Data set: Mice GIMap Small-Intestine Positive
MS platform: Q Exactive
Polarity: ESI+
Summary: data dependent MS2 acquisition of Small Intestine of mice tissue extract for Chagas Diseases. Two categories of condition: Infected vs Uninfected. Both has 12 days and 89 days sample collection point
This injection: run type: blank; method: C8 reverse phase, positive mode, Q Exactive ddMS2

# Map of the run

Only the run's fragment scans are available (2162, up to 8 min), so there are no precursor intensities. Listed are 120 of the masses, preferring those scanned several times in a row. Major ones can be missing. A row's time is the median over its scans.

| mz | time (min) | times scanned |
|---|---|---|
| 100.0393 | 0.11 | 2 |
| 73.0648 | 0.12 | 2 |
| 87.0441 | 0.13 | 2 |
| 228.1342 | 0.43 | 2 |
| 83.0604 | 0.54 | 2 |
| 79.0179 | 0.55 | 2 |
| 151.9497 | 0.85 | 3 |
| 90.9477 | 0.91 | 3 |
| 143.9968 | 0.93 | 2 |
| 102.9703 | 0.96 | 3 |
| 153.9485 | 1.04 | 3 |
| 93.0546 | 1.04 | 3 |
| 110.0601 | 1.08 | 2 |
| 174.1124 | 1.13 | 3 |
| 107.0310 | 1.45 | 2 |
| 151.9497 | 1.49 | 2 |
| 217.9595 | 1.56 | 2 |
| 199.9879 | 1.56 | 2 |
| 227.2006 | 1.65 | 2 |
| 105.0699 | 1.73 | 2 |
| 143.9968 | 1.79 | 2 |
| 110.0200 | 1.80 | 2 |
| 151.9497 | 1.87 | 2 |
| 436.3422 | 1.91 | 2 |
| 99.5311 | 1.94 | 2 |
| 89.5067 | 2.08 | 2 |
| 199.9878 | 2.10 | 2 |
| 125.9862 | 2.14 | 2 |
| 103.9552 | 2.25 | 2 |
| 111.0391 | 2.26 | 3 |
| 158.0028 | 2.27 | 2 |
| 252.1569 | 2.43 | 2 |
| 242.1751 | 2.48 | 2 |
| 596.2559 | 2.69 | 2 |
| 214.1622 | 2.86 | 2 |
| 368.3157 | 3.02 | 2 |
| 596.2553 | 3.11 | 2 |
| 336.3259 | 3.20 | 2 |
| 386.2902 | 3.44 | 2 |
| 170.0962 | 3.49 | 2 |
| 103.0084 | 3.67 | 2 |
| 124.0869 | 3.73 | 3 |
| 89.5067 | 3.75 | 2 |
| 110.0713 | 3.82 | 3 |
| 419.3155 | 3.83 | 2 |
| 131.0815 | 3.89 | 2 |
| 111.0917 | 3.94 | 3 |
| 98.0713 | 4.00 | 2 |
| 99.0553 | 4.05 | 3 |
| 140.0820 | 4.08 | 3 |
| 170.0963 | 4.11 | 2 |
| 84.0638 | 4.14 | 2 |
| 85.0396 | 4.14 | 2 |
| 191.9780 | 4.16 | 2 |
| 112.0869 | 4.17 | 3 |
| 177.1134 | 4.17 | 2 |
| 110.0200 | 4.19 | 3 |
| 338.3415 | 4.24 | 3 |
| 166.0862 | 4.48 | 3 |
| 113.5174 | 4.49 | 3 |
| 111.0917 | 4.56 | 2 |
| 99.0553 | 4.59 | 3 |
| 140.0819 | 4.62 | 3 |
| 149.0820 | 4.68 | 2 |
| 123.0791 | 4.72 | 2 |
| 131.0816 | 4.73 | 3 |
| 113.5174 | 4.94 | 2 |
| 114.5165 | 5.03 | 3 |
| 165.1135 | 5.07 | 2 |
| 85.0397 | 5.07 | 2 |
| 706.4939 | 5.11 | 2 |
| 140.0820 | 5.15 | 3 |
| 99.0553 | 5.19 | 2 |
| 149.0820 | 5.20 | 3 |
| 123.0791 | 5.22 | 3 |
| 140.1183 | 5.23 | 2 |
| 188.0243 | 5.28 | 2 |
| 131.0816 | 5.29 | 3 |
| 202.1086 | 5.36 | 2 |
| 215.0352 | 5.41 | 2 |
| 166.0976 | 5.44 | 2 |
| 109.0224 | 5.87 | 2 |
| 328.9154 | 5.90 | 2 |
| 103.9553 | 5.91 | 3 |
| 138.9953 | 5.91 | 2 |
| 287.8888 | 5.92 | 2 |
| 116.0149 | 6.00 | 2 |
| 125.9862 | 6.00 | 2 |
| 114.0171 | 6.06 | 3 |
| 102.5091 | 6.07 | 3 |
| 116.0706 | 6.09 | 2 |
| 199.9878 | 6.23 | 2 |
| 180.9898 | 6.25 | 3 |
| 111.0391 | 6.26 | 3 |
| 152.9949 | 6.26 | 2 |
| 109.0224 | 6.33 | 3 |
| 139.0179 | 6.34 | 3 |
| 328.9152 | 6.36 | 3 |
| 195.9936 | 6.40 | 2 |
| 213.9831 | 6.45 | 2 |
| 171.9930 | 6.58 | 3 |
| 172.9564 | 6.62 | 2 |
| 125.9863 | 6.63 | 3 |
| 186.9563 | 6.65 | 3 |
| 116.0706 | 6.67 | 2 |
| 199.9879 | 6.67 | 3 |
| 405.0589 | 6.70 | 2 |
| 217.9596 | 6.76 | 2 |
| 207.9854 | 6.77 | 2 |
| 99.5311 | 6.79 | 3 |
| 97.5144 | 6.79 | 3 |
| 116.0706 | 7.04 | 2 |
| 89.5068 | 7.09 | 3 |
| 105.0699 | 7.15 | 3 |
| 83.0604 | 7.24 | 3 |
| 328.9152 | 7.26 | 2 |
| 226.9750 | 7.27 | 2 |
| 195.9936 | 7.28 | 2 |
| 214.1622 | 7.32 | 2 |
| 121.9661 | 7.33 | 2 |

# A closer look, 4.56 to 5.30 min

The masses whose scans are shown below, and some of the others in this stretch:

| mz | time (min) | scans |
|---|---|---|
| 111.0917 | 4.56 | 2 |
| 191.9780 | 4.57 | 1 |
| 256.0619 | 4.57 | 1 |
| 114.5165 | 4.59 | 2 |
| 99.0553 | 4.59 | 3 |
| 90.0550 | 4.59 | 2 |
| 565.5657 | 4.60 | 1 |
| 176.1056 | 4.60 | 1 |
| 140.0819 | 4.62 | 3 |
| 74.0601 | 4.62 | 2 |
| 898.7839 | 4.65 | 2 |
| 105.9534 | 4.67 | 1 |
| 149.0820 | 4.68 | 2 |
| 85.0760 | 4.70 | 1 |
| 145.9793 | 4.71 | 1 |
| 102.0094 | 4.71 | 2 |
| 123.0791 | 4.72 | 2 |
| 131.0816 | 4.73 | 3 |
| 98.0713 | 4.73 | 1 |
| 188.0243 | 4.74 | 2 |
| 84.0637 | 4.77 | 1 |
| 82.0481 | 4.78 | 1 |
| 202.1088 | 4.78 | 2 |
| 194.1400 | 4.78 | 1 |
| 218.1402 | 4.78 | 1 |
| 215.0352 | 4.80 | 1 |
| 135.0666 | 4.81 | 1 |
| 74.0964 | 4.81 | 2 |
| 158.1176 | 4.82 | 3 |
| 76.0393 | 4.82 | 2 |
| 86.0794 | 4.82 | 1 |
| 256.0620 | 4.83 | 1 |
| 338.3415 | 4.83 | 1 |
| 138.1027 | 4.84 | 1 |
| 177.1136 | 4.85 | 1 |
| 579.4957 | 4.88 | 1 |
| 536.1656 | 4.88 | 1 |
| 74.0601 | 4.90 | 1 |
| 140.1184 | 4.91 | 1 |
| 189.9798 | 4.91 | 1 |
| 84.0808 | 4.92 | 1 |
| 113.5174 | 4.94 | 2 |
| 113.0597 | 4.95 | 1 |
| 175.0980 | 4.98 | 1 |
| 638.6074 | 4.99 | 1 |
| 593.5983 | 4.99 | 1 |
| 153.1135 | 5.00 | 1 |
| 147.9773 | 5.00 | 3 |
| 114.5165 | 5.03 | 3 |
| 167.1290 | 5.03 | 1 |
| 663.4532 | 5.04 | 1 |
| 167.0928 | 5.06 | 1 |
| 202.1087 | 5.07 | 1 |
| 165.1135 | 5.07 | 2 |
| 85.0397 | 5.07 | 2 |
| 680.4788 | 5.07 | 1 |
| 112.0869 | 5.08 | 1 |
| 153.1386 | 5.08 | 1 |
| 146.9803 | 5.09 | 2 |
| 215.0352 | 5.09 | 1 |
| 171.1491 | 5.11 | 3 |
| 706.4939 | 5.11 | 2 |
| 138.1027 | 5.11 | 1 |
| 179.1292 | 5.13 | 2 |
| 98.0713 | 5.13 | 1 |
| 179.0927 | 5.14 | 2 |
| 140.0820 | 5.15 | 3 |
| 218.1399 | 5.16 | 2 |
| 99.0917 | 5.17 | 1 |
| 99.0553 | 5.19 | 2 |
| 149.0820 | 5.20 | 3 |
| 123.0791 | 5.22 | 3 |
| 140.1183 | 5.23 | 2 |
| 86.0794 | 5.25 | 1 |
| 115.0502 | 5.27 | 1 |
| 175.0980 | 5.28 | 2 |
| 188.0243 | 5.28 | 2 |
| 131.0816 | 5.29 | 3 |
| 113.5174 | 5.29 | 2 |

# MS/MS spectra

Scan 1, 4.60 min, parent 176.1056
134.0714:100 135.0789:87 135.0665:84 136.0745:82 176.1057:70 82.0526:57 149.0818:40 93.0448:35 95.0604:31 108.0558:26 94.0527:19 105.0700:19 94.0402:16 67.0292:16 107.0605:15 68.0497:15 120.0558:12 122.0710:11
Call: Low-mass fragments fit 149.0818 C7H9N4+, 135.0665 C6H7N4+, 134.0714 C7H8N3+, 122.0710 C6H8N3+, 120.0558 C6H6N3+, 108.0558 C5H6N3+, 107.0605 C6H7N2+, 105.0700 C8H9+, 68.0497 C4H6N+. No formula scored well. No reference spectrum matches.

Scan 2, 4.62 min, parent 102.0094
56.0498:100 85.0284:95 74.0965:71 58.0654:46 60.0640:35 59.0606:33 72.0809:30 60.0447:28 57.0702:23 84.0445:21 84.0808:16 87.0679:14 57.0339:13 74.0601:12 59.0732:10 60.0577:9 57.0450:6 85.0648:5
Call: No formula scored well. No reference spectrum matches.

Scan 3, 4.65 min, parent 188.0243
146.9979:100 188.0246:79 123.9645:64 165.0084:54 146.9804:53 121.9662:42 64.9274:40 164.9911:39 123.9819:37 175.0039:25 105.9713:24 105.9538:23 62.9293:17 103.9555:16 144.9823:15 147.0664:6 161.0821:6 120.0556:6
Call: Reads as iron adduct ion (FeC5H12N2O2+).

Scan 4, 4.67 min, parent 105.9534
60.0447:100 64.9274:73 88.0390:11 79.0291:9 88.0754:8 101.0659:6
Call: No formula scored well. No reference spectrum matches.

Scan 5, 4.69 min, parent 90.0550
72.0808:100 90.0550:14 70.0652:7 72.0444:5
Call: Ion formula C3H8NO2+; adduct and structure open. Some main peaks are unassigned, so the spectrum may be mixed.

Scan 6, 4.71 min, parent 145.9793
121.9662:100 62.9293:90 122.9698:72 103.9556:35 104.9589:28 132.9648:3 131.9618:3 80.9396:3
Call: Likely inorganic or metal-containing ion.

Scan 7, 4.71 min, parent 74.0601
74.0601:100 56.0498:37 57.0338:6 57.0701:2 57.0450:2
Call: Tentatively Aminoacetone, CC(=O)CN (C3H7NO, [M+H]+).
Possible structures for C3H7NO [M+H]+ (probability): 52% Aminoacetone, CC(=O)CN; 48% not listed
Peaks: 56.0498 C3H6N+; 57.0338 C3H5O+; 74.0601 C3H8NO+ precursor

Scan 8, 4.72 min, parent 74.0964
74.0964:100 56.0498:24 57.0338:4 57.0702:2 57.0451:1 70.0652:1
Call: Best ion formula, uncertain: C4H12N+.

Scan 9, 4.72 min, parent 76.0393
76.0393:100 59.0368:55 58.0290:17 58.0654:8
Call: Likely formula C2H5NO2 ([M+H]+, ion C2H6NO2+).
Possible structures for C2H5NO2 [M+H]+ (probability): 22% aci-nitroethane, CC=[N+]([O-])O; 11% Acetohydroxamic acid, CC(=O)NO; 4% N-hydroxy-N-methylformamide, CN(O)C=O; 3% N-methoxymethanimine oxide, C=[N+]([O-])OC; 60% not listed
Peaks: 58.0290 C2H4NO+; 76.0393 C2H6NO2+ precursor

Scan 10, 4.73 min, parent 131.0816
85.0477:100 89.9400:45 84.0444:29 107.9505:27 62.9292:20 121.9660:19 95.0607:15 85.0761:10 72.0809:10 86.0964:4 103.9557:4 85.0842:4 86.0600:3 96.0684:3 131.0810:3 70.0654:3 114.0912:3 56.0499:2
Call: Best ion formula, uncertain: C5H11N2O2+. Some main peaks are unassigned, so the spectrum may be mixed.

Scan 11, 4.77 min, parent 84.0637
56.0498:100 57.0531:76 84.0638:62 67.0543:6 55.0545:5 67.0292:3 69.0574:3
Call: Losses from the precursor: HCN to 57.0531. No formula scored well. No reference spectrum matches.

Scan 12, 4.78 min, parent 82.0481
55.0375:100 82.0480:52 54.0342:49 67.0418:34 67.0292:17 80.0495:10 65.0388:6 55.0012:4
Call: Losses from the precursor: HCN to 55.0375. No formula scored well. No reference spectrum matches.

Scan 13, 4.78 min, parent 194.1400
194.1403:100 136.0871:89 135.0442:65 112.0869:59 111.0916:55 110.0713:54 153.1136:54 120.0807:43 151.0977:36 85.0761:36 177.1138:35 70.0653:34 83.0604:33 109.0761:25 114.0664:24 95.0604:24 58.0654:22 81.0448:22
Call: Best ion formula, uncertain: C9H16N5+.
Peaks: 58.0654 C3H8N+; 70.0653 C4H8N+; 81.0448 C4H5N2+; 83.0604 C4H7N2+; 85.0761 C4H9N2+; 95.0604 C5H7N2+; 109.0761 C6H9N2+; 110.0713 C5H8N3+; 111.0916 C6H11N2+; 112.0869 C5H10N3+; 136.0871 C7H10N3+; 151.0977 C7H11N4+; 153.1136 C7H13N4+; 194.1403 C9H16N5+ precursor

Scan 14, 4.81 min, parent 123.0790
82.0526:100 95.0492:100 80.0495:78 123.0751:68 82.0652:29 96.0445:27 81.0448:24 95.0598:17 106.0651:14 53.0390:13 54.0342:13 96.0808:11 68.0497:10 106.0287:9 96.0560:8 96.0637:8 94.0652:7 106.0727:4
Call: Low-mass fragments fit 96.0560 C4H6N3+, 95.0492 C6H7O+, 94.0652 C6H8N+, 82.0652 C5H8N+, 81.0448 C4H5N2+, 80.0495 C5H6N+, 68.0497 C4H6N+, 54.0342 C3H4N+, 53.0390 C4H5+. No formula scored well. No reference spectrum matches.

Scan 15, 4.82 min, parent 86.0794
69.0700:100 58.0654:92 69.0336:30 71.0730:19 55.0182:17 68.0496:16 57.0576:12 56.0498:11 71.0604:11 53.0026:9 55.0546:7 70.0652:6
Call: Best ion formula, uncertain: C4H9N2+. The selected precursor is its M+1 isotope peak.

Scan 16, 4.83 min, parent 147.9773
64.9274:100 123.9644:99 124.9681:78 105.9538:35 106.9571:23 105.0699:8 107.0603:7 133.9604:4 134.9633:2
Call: Likely inorganic or metal-containing ion.

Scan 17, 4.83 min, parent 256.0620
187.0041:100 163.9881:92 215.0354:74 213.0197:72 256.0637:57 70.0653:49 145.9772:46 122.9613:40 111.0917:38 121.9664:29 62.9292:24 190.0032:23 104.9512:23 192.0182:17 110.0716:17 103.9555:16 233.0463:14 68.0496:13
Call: Reads as iron adduct ion (FeC8H16N4O2+).

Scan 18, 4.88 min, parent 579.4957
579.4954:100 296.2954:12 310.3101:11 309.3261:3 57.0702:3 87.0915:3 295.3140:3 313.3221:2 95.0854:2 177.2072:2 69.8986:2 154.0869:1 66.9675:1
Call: Low-mass fragments fit 95.0854 C7H11+, 87.0915 C4H11N2+, 57.0702 C4H9+. No formula scored well. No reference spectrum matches.

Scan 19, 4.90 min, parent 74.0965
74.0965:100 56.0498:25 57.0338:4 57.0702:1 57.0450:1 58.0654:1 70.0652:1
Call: Best ion formula, uncertain: C4H12N+.

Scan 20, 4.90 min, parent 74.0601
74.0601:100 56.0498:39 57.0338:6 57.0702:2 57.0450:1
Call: Tentatively Aminoacetone, CC(=O)CN (C3H7NO, [M+H]+).
Possible structures for C3H7NO [M+H]+ (probability): 52% Aminoacetone, CC(=O)CN; 48% not listed
Peaks: 56.0498 C3H6N+; 57.0338 C3H5O+; 74.0601 C3H8NO+ precursor

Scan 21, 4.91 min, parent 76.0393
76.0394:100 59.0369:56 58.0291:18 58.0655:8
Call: Likely formula C2H5NO2 ([M+H]+, ion C2H6NO2+).
Possible structures for C2H5NO2 [M+H]+ (probability): 22% aci-nitroethane, CC=[N+]([O-])O; 11% Acetohydroxamic acid, CC(=O)NO; 4% N-hydroxy-N-methylformamide, CN(O)C=O; 3% N-methoxymethanimine oxide, C=[N+]([O-])OC; 60% not listed
Peaks: 58.0291 C2H4NO+; 76.0394 C2H6NO2+ precursor

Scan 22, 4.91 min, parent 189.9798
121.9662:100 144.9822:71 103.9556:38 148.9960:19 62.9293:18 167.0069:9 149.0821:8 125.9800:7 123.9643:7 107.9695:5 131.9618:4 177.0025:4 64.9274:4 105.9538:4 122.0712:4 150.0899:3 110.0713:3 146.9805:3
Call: Likely inorganic or metal-containing ion. A better scan would help confirm this.

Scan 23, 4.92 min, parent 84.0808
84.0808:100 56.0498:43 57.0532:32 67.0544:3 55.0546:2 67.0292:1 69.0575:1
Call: Likely formula C5H9N ([M+H]+, ion C5H10N+).
Peaks: 55.0546 C4H7+; 56.0498 C3H6N+; 67.0544 C5H7+; 84.0808 C5H10N+ precursor

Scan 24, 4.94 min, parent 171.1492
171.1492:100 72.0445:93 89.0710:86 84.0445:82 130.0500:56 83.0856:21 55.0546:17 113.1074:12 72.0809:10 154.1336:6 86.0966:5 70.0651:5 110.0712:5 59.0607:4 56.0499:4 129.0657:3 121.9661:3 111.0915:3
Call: Best ion formula, uncertain: C9H19N2O+.
Peaks: 55.0546 C4H7+; 59.0607 C2H7N2+; 70.0651 C4H8N+; 72.0445 C3H6NO+; 72.0809 C4H10N+; 83.0856 C6H11+; 84.0445 C4H6NO+; 86.0966 C5H12N+; 89.0710 C3H9N2O+; 113.1074 C6H13N2+; 171.1492 C9H19N2O+ precursor

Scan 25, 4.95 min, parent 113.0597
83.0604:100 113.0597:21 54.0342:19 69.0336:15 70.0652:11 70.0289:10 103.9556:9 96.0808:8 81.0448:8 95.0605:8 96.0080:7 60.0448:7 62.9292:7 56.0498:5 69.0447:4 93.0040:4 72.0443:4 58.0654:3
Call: Low-mass fragments fit 83.0604 C4H7N2+, 81.0448 C4H5N2+, 70.0289 C3H4NO+, 69.0336 C4H5O+, 54.0342 C3H4N+. No formula scored well. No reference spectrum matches.

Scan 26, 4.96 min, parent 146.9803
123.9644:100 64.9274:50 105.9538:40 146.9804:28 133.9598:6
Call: Likely inorganic or metal-containing ion.

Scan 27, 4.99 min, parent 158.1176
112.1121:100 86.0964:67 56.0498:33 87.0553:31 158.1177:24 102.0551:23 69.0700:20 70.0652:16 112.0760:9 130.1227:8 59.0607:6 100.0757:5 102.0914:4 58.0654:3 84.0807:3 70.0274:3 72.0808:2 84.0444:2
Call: Likely formula C8H15NO2 ([M+H]+, ion C8H16NO2+). Class: Carboxylic acids and derivatives.
Possible structures for C8H15NO2 [M+H]+ (probability): 13% 2-(ethenylamino)-4-methylpentanoic acid, C=CNC(CC(C)C)C(=O)O; 4% 2-methyl-4-(2-methylpropyl)-1,3-oxazolidin-5-one, CC(C)CC1NC(C)OC1=O; 83% not listed
Peaks: 56.0498 C3H6N+; 69.0700 C5H9+; 70.0652 C4H8N+; 86.0964 C5H12N+; 100.0757 C5H10NO+; 102.0551 C4H8NO2+; 112.0760 C6H10NO+; 112.1121 C7H14N+; 130.1227 C7H16NO+; 158.1177 C8H16NO2+ precursor

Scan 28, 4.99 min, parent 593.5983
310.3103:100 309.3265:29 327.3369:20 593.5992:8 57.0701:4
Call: Likely CCCCCCCCCCCCCCCCCC(=O)NCCNC(=O)CCCCCCCCCCCCCCCCC or a close isomer (C38H76N2O2, [M+H]+).
Peaks: 309.3265 C20H41N2+; 310.3103 C20H40NO+; 327.3369 C20H43N2O+; 593.5992 C38H77N2O2+ precursor

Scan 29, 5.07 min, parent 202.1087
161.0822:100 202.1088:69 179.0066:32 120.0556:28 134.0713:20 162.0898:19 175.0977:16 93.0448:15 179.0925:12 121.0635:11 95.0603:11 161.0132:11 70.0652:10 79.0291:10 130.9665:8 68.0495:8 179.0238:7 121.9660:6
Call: Best ion formula, uncertain: C10H12N5+.
Peaks: 68.0495 C4H6N+; 70.0652 C4H8N+; 79.0291 C4H3N2+; 93.0448 C5H5N2+; 95.0603 C5H7N2+; 120.0556 C6H6N3+; 121.0635 C6H7N3+•; 134.0713 C7H8N3+; 161.0822 C8H9N4+; 162.0898 C8H10N4+•; 175.0977 C9H11N4+; 202.1088 C10H12N5+ precursor

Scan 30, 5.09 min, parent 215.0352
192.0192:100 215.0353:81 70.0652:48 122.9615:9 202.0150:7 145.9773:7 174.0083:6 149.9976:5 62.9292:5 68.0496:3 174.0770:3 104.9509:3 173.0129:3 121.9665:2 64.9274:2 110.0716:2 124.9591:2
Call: Reads as iron adduct ion (FeC6H13N3O2+).

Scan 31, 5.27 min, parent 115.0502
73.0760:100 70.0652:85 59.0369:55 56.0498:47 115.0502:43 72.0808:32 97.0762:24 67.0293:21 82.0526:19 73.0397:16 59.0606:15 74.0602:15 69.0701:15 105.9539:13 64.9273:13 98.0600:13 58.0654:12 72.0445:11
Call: Best ion formula, uncertain: C4H7N2O2+.

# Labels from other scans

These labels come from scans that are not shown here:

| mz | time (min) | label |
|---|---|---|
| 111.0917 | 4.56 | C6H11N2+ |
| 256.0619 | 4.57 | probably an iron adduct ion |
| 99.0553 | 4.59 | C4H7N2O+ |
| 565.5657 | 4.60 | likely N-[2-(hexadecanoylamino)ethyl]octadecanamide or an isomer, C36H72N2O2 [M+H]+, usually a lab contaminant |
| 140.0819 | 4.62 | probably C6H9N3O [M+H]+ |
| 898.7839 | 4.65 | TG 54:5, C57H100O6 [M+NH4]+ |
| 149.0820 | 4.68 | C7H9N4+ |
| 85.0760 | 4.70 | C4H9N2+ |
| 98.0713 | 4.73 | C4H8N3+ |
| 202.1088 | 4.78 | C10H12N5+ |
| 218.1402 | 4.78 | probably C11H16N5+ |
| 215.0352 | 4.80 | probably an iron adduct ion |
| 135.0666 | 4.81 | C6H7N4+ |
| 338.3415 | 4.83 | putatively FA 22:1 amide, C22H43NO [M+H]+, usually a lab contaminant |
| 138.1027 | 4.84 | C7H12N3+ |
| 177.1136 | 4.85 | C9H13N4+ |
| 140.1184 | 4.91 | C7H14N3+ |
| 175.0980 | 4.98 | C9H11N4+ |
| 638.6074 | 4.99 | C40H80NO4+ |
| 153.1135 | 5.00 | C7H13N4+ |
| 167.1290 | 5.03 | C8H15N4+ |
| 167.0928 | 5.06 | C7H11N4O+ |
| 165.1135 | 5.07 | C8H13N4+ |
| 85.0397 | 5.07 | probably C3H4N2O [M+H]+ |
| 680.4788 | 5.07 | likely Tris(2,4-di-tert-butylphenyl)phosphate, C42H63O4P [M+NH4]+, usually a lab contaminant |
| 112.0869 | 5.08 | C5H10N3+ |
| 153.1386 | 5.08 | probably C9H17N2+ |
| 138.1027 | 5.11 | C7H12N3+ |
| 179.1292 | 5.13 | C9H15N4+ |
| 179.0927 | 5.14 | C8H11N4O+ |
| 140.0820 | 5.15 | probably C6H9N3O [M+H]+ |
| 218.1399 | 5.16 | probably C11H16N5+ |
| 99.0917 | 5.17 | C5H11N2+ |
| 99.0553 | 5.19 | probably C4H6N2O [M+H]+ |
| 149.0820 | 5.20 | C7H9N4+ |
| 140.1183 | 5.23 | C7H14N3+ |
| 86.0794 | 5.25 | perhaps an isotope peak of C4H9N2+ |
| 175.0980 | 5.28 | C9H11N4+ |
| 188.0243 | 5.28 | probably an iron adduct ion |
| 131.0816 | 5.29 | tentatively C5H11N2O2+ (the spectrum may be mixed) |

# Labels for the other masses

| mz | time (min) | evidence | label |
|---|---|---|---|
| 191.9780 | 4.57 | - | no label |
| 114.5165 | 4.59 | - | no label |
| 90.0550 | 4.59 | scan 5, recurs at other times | probably C3H8NO2+ (the spectrum may be mixed) (perhaps background, or a peak's tail) |
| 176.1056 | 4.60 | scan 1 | no label |
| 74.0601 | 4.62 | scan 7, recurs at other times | tentatively Aminoacetone, C3H7NO [M+H]+ (perhaps background, or a peak's tail) |
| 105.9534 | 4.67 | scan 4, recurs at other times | no label (perhaps background, or a peak's tail) |
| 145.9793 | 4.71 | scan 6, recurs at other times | probably an inorganic or metal-containing ion (perhaps background, or a peak's tail) |
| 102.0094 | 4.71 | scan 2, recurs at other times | no label (perhaps background, or a peak's tail) |
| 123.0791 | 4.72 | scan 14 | no label |
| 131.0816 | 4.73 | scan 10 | tentatively C5H11N2O2+ (the spectrum may be mixed) |
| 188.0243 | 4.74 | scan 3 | probably an iron adduct ion |
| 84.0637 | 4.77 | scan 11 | no label |
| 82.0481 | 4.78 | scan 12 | no label |
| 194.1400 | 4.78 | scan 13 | tentatively C9H16N5+ |
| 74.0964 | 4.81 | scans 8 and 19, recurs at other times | tentatively C4H12N+ (perhaps background, or a peak's tail) |
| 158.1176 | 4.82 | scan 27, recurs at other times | probably C8H15NO2 [M+H]+ (perhaps background, or a peak's tail) |
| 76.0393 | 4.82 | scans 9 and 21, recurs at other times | probably C2H5NO2 [M+H]+ (perhaps background, or a peak's tail) |
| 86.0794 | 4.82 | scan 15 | perhaps an isotope peak of C4H9N2+ |
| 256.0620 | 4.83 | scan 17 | probably an iron adduct ion |
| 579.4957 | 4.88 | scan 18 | no label |
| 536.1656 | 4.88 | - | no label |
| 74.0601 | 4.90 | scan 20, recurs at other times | tentatively Aminoacetone, C3H7NO [M+H]+ (perhaps background, or a peak's tail) |
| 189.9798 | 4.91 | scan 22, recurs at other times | probably an inorganic or metal-containing ion (perhaps background, or a peak's tail) |
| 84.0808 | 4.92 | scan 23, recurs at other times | probably C5H9N [M+H]+ (perhaps background, or a peak's tail) |
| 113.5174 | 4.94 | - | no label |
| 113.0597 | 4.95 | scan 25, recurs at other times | no label (perhaps background, or a peak's tail) |
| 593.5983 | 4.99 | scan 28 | likely CCCCCCCCCCCCCCCCCC(=O)NCCNC(=O)CCCCCCCCCCCCCCCCC or an isomer, C38H76N2O2 [M+H]+, usually a lab contaminant |
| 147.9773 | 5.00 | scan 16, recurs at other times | probably an inorganic or metal-containing ion (perhaps background, or a peak's tail) |
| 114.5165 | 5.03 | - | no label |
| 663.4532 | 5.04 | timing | probably [M+H]+ of the molecule that gives 680.4788 (likely Tris(2,4-di-tert-butylphenyl)phosphate), usually a lab contaminant |
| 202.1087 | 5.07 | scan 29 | tentatively C10H12N5+ |
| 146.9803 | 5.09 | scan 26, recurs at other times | probably an inorganic or metal-containing ion (perhaps background, or a peak's tail) |
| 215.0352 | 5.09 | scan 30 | probably an iron adduct ion |
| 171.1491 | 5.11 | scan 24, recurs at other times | tentatively C9H19N2O+ (perhaps background, or a peak's tail) |
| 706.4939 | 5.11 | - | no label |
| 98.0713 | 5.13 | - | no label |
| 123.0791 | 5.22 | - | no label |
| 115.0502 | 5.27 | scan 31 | tentatively C4H7N2O2+ |
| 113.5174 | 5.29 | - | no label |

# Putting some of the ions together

- At 5.07 min, 2 masses probably come from one molecule, likely Tris(2,4-di-tert-butylphenyl)phosphate (C42H63O4P), usually a lab contaminant: 680.4788 [M+NH4]+ and 663.4532 [M+H]+.